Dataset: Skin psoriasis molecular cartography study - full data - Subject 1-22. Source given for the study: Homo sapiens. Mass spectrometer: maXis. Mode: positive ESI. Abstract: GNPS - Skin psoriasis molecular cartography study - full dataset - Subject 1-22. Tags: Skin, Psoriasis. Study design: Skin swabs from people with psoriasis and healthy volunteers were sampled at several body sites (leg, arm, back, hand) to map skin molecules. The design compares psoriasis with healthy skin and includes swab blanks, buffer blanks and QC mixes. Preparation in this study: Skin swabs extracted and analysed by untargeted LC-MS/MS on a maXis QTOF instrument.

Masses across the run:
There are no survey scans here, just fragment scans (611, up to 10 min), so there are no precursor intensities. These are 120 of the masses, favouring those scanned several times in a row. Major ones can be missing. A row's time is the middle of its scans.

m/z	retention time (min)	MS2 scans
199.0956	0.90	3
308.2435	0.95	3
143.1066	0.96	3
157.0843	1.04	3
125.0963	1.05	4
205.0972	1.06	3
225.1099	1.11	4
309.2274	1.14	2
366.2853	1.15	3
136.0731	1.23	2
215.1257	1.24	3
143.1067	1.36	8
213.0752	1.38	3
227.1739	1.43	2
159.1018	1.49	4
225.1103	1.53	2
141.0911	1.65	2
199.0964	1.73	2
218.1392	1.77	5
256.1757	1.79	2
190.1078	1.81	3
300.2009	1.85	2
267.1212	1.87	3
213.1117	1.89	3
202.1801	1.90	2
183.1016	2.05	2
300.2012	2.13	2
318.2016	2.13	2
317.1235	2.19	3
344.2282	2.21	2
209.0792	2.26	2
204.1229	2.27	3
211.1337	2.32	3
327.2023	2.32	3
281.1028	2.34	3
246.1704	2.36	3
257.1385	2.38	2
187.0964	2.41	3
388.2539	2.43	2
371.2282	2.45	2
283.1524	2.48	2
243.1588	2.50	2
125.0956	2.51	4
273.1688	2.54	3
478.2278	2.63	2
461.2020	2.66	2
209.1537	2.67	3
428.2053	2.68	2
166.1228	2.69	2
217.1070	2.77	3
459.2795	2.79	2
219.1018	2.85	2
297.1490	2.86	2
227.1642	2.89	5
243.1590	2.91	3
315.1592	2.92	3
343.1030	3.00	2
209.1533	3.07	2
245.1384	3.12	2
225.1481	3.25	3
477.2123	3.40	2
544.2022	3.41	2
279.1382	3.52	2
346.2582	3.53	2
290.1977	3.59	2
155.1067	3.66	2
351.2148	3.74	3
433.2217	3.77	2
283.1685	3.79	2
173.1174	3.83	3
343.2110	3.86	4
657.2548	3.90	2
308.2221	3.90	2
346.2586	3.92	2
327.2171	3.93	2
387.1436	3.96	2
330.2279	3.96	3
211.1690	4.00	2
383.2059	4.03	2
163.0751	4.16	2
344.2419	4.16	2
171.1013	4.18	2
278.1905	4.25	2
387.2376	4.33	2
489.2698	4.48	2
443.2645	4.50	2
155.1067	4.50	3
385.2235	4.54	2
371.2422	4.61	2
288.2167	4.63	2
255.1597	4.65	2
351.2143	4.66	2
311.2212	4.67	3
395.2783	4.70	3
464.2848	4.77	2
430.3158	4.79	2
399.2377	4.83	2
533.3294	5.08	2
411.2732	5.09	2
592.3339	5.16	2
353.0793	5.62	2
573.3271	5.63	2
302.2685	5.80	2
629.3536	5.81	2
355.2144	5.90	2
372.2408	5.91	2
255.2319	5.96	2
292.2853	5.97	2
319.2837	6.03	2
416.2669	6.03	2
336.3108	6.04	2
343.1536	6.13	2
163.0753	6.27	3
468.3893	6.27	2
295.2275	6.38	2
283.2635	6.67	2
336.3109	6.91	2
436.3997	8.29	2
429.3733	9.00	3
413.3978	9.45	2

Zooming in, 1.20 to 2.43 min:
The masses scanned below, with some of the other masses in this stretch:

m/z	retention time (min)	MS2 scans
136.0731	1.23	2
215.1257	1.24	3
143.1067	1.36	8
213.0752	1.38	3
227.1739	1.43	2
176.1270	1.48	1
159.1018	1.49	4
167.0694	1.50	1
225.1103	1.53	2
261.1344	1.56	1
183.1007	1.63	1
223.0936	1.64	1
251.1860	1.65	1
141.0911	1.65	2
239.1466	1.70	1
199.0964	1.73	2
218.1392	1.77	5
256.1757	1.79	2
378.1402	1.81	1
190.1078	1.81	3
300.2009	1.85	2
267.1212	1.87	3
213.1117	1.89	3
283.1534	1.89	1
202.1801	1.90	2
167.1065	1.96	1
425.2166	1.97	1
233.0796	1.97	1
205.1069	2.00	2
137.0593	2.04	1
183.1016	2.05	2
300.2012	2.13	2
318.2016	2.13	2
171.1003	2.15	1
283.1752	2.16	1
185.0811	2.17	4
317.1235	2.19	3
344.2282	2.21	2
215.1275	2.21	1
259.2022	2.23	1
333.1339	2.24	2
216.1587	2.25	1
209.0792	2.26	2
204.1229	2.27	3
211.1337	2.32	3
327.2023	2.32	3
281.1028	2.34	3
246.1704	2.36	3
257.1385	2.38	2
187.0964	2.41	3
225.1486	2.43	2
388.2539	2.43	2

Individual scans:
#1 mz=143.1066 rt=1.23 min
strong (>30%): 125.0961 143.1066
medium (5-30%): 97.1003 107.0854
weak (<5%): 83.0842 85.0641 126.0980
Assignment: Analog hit: delta-Decalactone | CCCCCC1CCCC(=O)O1 | [M+H]+ | delta -28.0313 | -C2H4. That gives C8H14O2 ([M+H]+). The scaffold is a hypothesis.
Peaks:
  83.0842: C6H11+
  97.1003: C7H13+
  107.0854: C8H11+
  125.0961: C8H13O+
  143.1066: precursor

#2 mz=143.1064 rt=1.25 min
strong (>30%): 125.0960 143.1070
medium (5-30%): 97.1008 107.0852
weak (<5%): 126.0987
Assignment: Likely formula C8H14O2 ([M+H]+, ion C8H15O2+). Likely class: Lactones.
Peaks:
  97.1008: C7H13+
  107.0852: C8H11+
  125.0960: C8H13O+
  143.1070: precursor
Ranked candidates for C8H14O2 [M+H]+:
  CCCC1CCCC(=O)O1, p=0.24
  gamma-Octanolactone, CCCCC1CCC(=O)O1, p=0.12
  other, p=0.64

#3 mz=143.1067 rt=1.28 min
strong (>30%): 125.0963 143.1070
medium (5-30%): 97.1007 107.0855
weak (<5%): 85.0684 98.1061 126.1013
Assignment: Likely formula C8H14O2 ([M+H]+, ion C8H15O2+).
Peaks:
  97.1007: C7H13+
  107.0855: C8H11+
  125.0963: C8H13O+
  143.1070: precursor
Ranked candidates for C8H14O2 [M+H]+:
  CCCC1CCCC(=O)O1, p=0.24
  gamma-Octanolactone, CCCCC1CCC(=O)O1, p=0.12
  other, p=0.64

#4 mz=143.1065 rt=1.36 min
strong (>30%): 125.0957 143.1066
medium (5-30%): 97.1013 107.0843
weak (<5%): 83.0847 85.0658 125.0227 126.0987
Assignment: Likely formula C8H14O2 ([M+H]+, ion C8H15O2+). Likely class: Lactones.
Peaks:
  83.0847: C6H11+
  85.0658: C5H9O+
  97.1013: C7H13+
  107.0843: C8H11+
  125.0957: C8H13O+
  143.1066: precursor
Ranked candidates for C8H14O2 [M+H]+:
  CCCC1CCCC(=O)O1, p=0.24
  gamma-Octanolactone, CCCCC1CCC(=O)O1, p=0.12
  other, p=0.64

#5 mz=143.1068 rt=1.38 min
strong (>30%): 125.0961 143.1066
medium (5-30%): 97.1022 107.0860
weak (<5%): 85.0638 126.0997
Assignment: Likely formula C8H14O2 ([M+H]+, ion C8H15O2+).
Peaks:
  85.0638: C5H9O+
  97.1022: C7H13+
  107.0860: C8H11+
  125.0961: C8H13O+
  143.1066: precursor
Ranked candidates for C8H14O2 [M+H]+:
  gamma-Octanolactone, CCCCC1CCC(=O)O1, p=0.10
  3,6-Octanedione, CCC(=O)CCC(=O)CC, p=0.04
  6-methylheptane-2,5-dione, CC(=O)CCC(=O)C(C)C, p=0.04
  3-methylheptane-2,6-dione, CC(=O)CCC(C)C(C)=O, p=0.03
  2,5-Octanedione, CCCC(=O)CCC(C)=O, p=0.03
  other, p=0.76

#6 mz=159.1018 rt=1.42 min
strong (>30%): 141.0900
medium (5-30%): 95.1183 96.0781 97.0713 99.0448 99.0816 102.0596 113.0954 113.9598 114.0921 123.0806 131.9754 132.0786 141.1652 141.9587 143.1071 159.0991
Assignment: Likely formula C8H14O3 ([M+H]+, ion C8H15O3+).
Peaks:
  99.0448: C5H7O2+
  113.0954: C7H13O+
  123.0806: C8H11O+
  141.0900: C8H13O2+

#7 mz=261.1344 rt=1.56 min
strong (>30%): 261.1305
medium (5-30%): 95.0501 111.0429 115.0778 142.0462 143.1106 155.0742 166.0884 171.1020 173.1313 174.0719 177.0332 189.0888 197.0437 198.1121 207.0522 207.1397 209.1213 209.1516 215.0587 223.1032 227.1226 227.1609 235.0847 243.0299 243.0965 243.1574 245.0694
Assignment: Losses from the precursor: C6H10O4 to 115.0778. Fragments with one fitting formula: 95.0501 C6H7O+.

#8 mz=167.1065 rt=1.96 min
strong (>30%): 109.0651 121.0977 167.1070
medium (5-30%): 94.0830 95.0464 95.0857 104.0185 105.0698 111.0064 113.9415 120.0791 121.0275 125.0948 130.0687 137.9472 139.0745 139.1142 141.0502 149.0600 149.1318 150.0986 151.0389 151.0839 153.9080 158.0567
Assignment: Losses from the precursor: C2H4 to 139.0745, C2H2O to 125.0948. Fragments with one fitting formula: 105.0698 C8H9+, 95.0857 C7H11+.

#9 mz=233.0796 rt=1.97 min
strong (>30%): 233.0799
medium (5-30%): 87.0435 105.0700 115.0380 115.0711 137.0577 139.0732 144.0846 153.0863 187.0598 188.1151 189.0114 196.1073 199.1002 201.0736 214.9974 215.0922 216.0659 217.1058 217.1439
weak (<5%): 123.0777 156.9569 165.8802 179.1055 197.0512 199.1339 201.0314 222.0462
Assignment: Fragments with one fitting formula: 105.0700 C8H9+, 87.0435 C4H7O2+.

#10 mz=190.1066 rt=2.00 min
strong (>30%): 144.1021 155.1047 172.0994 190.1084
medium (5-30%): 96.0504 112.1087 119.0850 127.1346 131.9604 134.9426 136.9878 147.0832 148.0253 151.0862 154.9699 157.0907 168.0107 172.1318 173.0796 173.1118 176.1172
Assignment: Composition C8H16NO4+; not identified further.

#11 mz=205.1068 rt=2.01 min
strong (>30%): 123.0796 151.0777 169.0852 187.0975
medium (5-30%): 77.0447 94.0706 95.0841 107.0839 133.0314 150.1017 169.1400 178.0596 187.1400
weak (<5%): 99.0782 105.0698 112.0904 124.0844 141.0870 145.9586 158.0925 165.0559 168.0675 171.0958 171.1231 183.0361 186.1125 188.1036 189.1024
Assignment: Likely formula C9H16O5 ([M+H]+, ion C9H17O5+). This scan alone may not settle the call.
Peaks:
  95.0841: C7H11+
  123.0796: C8H11O+
  169.0852: C9H13O3+
  187.0975: C9H15O4+

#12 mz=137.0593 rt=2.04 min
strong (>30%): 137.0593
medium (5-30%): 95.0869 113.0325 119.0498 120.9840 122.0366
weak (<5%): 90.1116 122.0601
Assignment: Likely formula C8H8O2 ([M+H]+, ion C8H9O2+).

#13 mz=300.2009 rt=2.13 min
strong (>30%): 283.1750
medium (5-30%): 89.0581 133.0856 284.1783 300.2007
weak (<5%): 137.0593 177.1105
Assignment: [M+NH4]+ of C12H26O7: Hexaethylene glycol, OCCOCCOCCOCCOCCOCCO.
Peaks:
  133.0856: C6H13O3+
  283.1750: C12H27O7+
  300.2007: precursor
Ranked candidates for C12H26O7 [M+NH4]+:
  Hexaethylene glycol, OCCOCCOCCOCCOCCOCCO, p=0.95
  other, p=0.05

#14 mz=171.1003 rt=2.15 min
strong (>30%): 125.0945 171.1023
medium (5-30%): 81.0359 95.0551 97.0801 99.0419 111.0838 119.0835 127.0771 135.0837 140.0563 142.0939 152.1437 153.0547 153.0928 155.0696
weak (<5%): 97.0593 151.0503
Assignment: Tentative composition C9H15O3+. This scan alone may not settle the call.

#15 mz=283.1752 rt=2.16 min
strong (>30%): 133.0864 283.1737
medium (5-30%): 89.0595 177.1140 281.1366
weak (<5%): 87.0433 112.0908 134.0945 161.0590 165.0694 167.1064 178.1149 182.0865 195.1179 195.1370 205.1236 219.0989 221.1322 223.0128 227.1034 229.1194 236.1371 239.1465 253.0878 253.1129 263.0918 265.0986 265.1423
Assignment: Appears at about the same time as scan 13, and the two masses fit one molecule, C12H26O7, as [M+NH4]+ there and [M+H]+ here. [M+H]+ of C12H26O7; best candidate, uncertain: Hexaethylene glycol, OCCOCCOCCOCCOCCOCCO.
Peaks:
  87.0433: C4H7O2+
  89.0595: C4H9O2+
  133.0864: C6H13O3+
  167.1064: C10H15O2+
  283.1737: precursor
Ranked candidates for C12H26O7 [M+H]+:
  Hexaethylene glycol, OCCOCCOCCOCCOCCOCCO, p=0.59
  other, p=0.41

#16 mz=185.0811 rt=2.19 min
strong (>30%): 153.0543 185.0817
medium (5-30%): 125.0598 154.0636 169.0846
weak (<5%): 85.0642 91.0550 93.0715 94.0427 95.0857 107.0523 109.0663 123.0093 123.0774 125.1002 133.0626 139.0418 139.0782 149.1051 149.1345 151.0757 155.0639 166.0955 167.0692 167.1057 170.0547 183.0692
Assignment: [M+H]+ of C9H12O4; probably 3,4,5-Trimethoxyphenol, COc1cc(O)cc(OC)c1OC or a near isomer. This scan alone may not settle the call.
Peaks:
  85.0642: C5H9O+
  95.0857: C7H11+
  125.0598: C7H9O2+
  153.0543: C8H9O3+
  167.0692: C9H11O3+
  185.0817: precursor
Ranked candidates for C9H12O4 [M+H]+:
  3,4,5-Trimethoxyphenol, COc1cc(O)cc(OC)c1OC, p=0.21
  2,4,5-trimethoxyphenol, COc1cc(OC)c(OC)cc1O, p=0.05
  2,3,5-trimethoxyphenol, COc1cc(O)c(OC)c(OC)c1, p=0.04
  other, p=0.70

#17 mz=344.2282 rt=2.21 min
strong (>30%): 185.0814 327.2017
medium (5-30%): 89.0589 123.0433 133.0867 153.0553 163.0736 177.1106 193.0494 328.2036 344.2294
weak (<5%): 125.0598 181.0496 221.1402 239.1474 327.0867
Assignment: [M+NH4]+ of C14H30O8, probably heptaethylene glycol, OCCOCCOCCOCCOCCOCCOCCO. Likely class: Organooxygen compounds.
Peaks:
  89.0589: C4H9O2+
  123.0433: C7H7O2+
  133.0867: C6H13O3+
  153.0553: C8H9O3+
  177.1106: C8H17O4+
  185.0814: C9H13O4+
  327.2017: C14H31O8+
  344.2294: precursor
Ranked candidates for C14H30O8 [M+NH4]+:
  heptaethylene glycol, OCCOCCOCCOCCOCCOCCOCCO, p=0.88
  other, p=0.12

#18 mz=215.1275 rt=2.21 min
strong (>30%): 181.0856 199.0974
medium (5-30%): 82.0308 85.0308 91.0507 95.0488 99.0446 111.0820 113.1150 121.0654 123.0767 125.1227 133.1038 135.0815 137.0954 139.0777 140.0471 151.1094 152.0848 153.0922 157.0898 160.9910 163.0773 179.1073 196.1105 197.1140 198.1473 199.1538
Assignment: Formula candidates: C11H19O4+, score 0.84. If right, neutral C11H18O4, [M+H]+. Assuming C11H19O4+: peaks explained: 199.0974 C10H15O4+, 181.0856 C10H13O3+, 179.1073 C11H15O2+, 137.0954 C9H13O+, 121.0654 C8H9O+, 99.0446 C5H7O2+, 95.0488 C6H7O+.

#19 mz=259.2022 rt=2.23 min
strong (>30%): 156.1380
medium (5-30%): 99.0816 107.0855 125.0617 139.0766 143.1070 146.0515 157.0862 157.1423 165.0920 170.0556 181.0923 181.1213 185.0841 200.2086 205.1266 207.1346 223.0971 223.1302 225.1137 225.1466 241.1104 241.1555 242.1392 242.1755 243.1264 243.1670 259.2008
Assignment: Tentative composition C13H27N2O3+. This scan alone may not settle the call.
Peaks:
  107.0855: C8H11+
  143.1070: C8H15O2+
  156.1380: C9H18NO+
  157.0862: C8H13O3+
  181.1213: C11H17O2+
  242.1755: C13H24NO3+
  259.2008: precursor

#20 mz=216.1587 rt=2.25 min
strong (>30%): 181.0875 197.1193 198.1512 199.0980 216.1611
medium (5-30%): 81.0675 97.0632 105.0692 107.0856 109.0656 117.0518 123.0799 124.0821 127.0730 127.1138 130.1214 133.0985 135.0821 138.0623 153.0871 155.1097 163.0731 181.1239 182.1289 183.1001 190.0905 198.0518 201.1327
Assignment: No confident match or formula.

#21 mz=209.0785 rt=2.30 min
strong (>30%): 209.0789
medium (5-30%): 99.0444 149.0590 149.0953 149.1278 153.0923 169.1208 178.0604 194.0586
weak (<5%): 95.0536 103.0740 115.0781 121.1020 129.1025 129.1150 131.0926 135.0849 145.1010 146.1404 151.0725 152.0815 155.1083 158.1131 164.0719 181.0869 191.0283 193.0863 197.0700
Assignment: Not annotated.

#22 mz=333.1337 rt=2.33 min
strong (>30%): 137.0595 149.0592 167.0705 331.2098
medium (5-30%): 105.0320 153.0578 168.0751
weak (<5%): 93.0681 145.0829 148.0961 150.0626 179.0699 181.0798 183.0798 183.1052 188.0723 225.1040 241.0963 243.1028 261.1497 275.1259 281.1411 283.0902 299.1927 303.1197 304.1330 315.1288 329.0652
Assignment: Composition C18H21O6+; not identified further. This scan alone may not settle the call.
Peaks:
  105.0320: C7H5O+
  137.0595: C8H9O2+
  149.0592: C9H9O2+
  167.0705: C9H11O3+
  179.0699: C10H11O3+
  261.1497: C16H21O3+
  275.1259: C16H19O4+
  303.1197: C17H19O5+

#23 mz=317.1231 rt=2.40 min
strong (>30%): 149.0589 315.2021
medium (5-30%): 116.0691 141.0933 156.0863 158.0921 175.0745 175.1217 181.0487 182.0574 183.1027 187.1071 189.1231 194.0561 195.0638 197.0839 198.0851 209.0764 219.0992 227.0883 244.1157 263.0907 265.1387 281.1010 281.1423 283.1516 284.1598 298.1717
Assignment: Tentative composition C14H21O8+. This scan alone may not settle the call. Much of the strong signal is not assigned to this ion.

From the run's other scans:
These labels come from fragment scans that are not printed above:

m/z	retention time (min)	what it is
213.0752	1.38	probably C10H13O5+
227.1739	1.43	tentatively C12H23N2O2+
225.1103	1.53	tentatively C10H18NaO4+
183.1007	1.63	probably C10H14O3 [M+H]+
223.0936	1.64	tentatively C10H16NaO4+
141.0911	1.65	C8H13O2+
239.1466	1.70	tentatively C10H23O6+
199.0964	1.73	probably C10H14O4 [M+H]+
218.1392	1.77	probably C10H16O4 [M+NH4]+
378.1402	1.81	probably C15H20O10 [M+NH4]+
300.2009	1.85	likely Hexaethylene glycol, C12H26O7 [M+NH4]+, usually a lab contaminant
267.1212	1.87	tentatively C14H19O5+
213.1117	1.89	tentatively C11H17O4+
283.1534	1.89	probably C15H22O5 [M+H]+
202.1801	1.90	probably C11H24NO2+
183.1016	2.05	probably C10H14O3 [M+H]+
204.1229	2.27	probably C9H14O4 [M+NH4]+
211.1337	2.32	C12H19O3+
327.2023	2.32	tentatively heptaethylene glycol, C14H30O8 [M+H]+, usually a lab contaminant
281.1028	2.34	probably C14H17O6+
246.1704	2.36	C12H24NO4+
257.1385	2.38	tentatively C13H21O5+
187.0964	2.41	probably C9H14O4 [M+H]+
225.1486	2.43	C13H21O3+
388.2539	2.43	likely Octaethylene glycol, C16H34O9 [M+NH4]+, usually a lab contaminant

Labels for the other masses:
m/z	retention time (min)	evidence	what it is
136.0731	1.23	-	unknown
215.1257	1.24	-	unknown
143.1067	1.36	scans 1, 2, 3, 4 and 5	probably C8H14O2 [M+H]+
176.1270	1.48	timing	probably [M+NH4]+ of the molecule that gives 159.1018 (C8H14O3)
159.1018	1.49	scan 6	probably C8H14O3 [M+H]+
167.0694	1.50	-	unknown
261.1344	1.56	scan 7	unknown
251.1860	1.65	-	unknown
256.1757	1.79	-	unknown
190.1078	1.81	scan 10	probably C8H16NO4+
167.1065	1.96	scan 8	unknown
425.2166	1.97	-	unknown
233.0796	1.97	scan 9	unknown
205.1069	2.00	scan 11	probably C9H16O5 [M+H]+
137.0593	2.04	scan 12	probably C8H8O2 [M+H]+
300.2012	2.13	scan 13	Hexaethylene glycol, C12H26O7 [M+NH4]+, usually a lab contaminant
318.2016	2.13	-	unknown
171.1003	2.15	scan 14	tentatively C9H15O3+
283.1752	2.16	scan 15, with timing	probably [M+H]+ of the molecule that gives 300.2012 (Hexaethylene glycol), usually a lab contaminant
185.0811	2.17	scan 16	likely 3,4,5-Trimethoxyphenol or an isomer, C9H12O4 [M+H]+
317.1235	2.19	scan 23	tentatively C14H21O8+ (the spectrum may be mixed)
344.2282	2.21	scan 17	likely heptaethylene glycol, C14H30O8 [M+NH4]+, usually a lab contaminant
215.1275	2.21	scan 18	unknown
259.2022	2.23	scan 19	tentatively C13H27N2O3+
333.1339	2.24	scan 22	probably C18H21O6+
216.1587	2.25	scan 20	unknown
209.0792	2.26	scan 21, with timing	probably [M+Na]+ of the molecule that gives 204.1229 (C9H14O4)

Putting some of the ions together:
- At 1.49 min, 2 masses probably come from one molecule, C8H14O3: 159.1018 [M+H]+ and 176.1270 [M+NH4]+.
- At 2.13 min, 2 masses probably come from one molecule, Hexaethylene glycol (C12H26O7), usually a lab contaminant: 300.2012 [M+NH4]+ and 283.1752 [M+H]+.
- At 2.27 min, 2 masses probably come from one molecule, C9H14O4: 204.1229 [M+NH4]+ and 209.0792 [M+Na]+.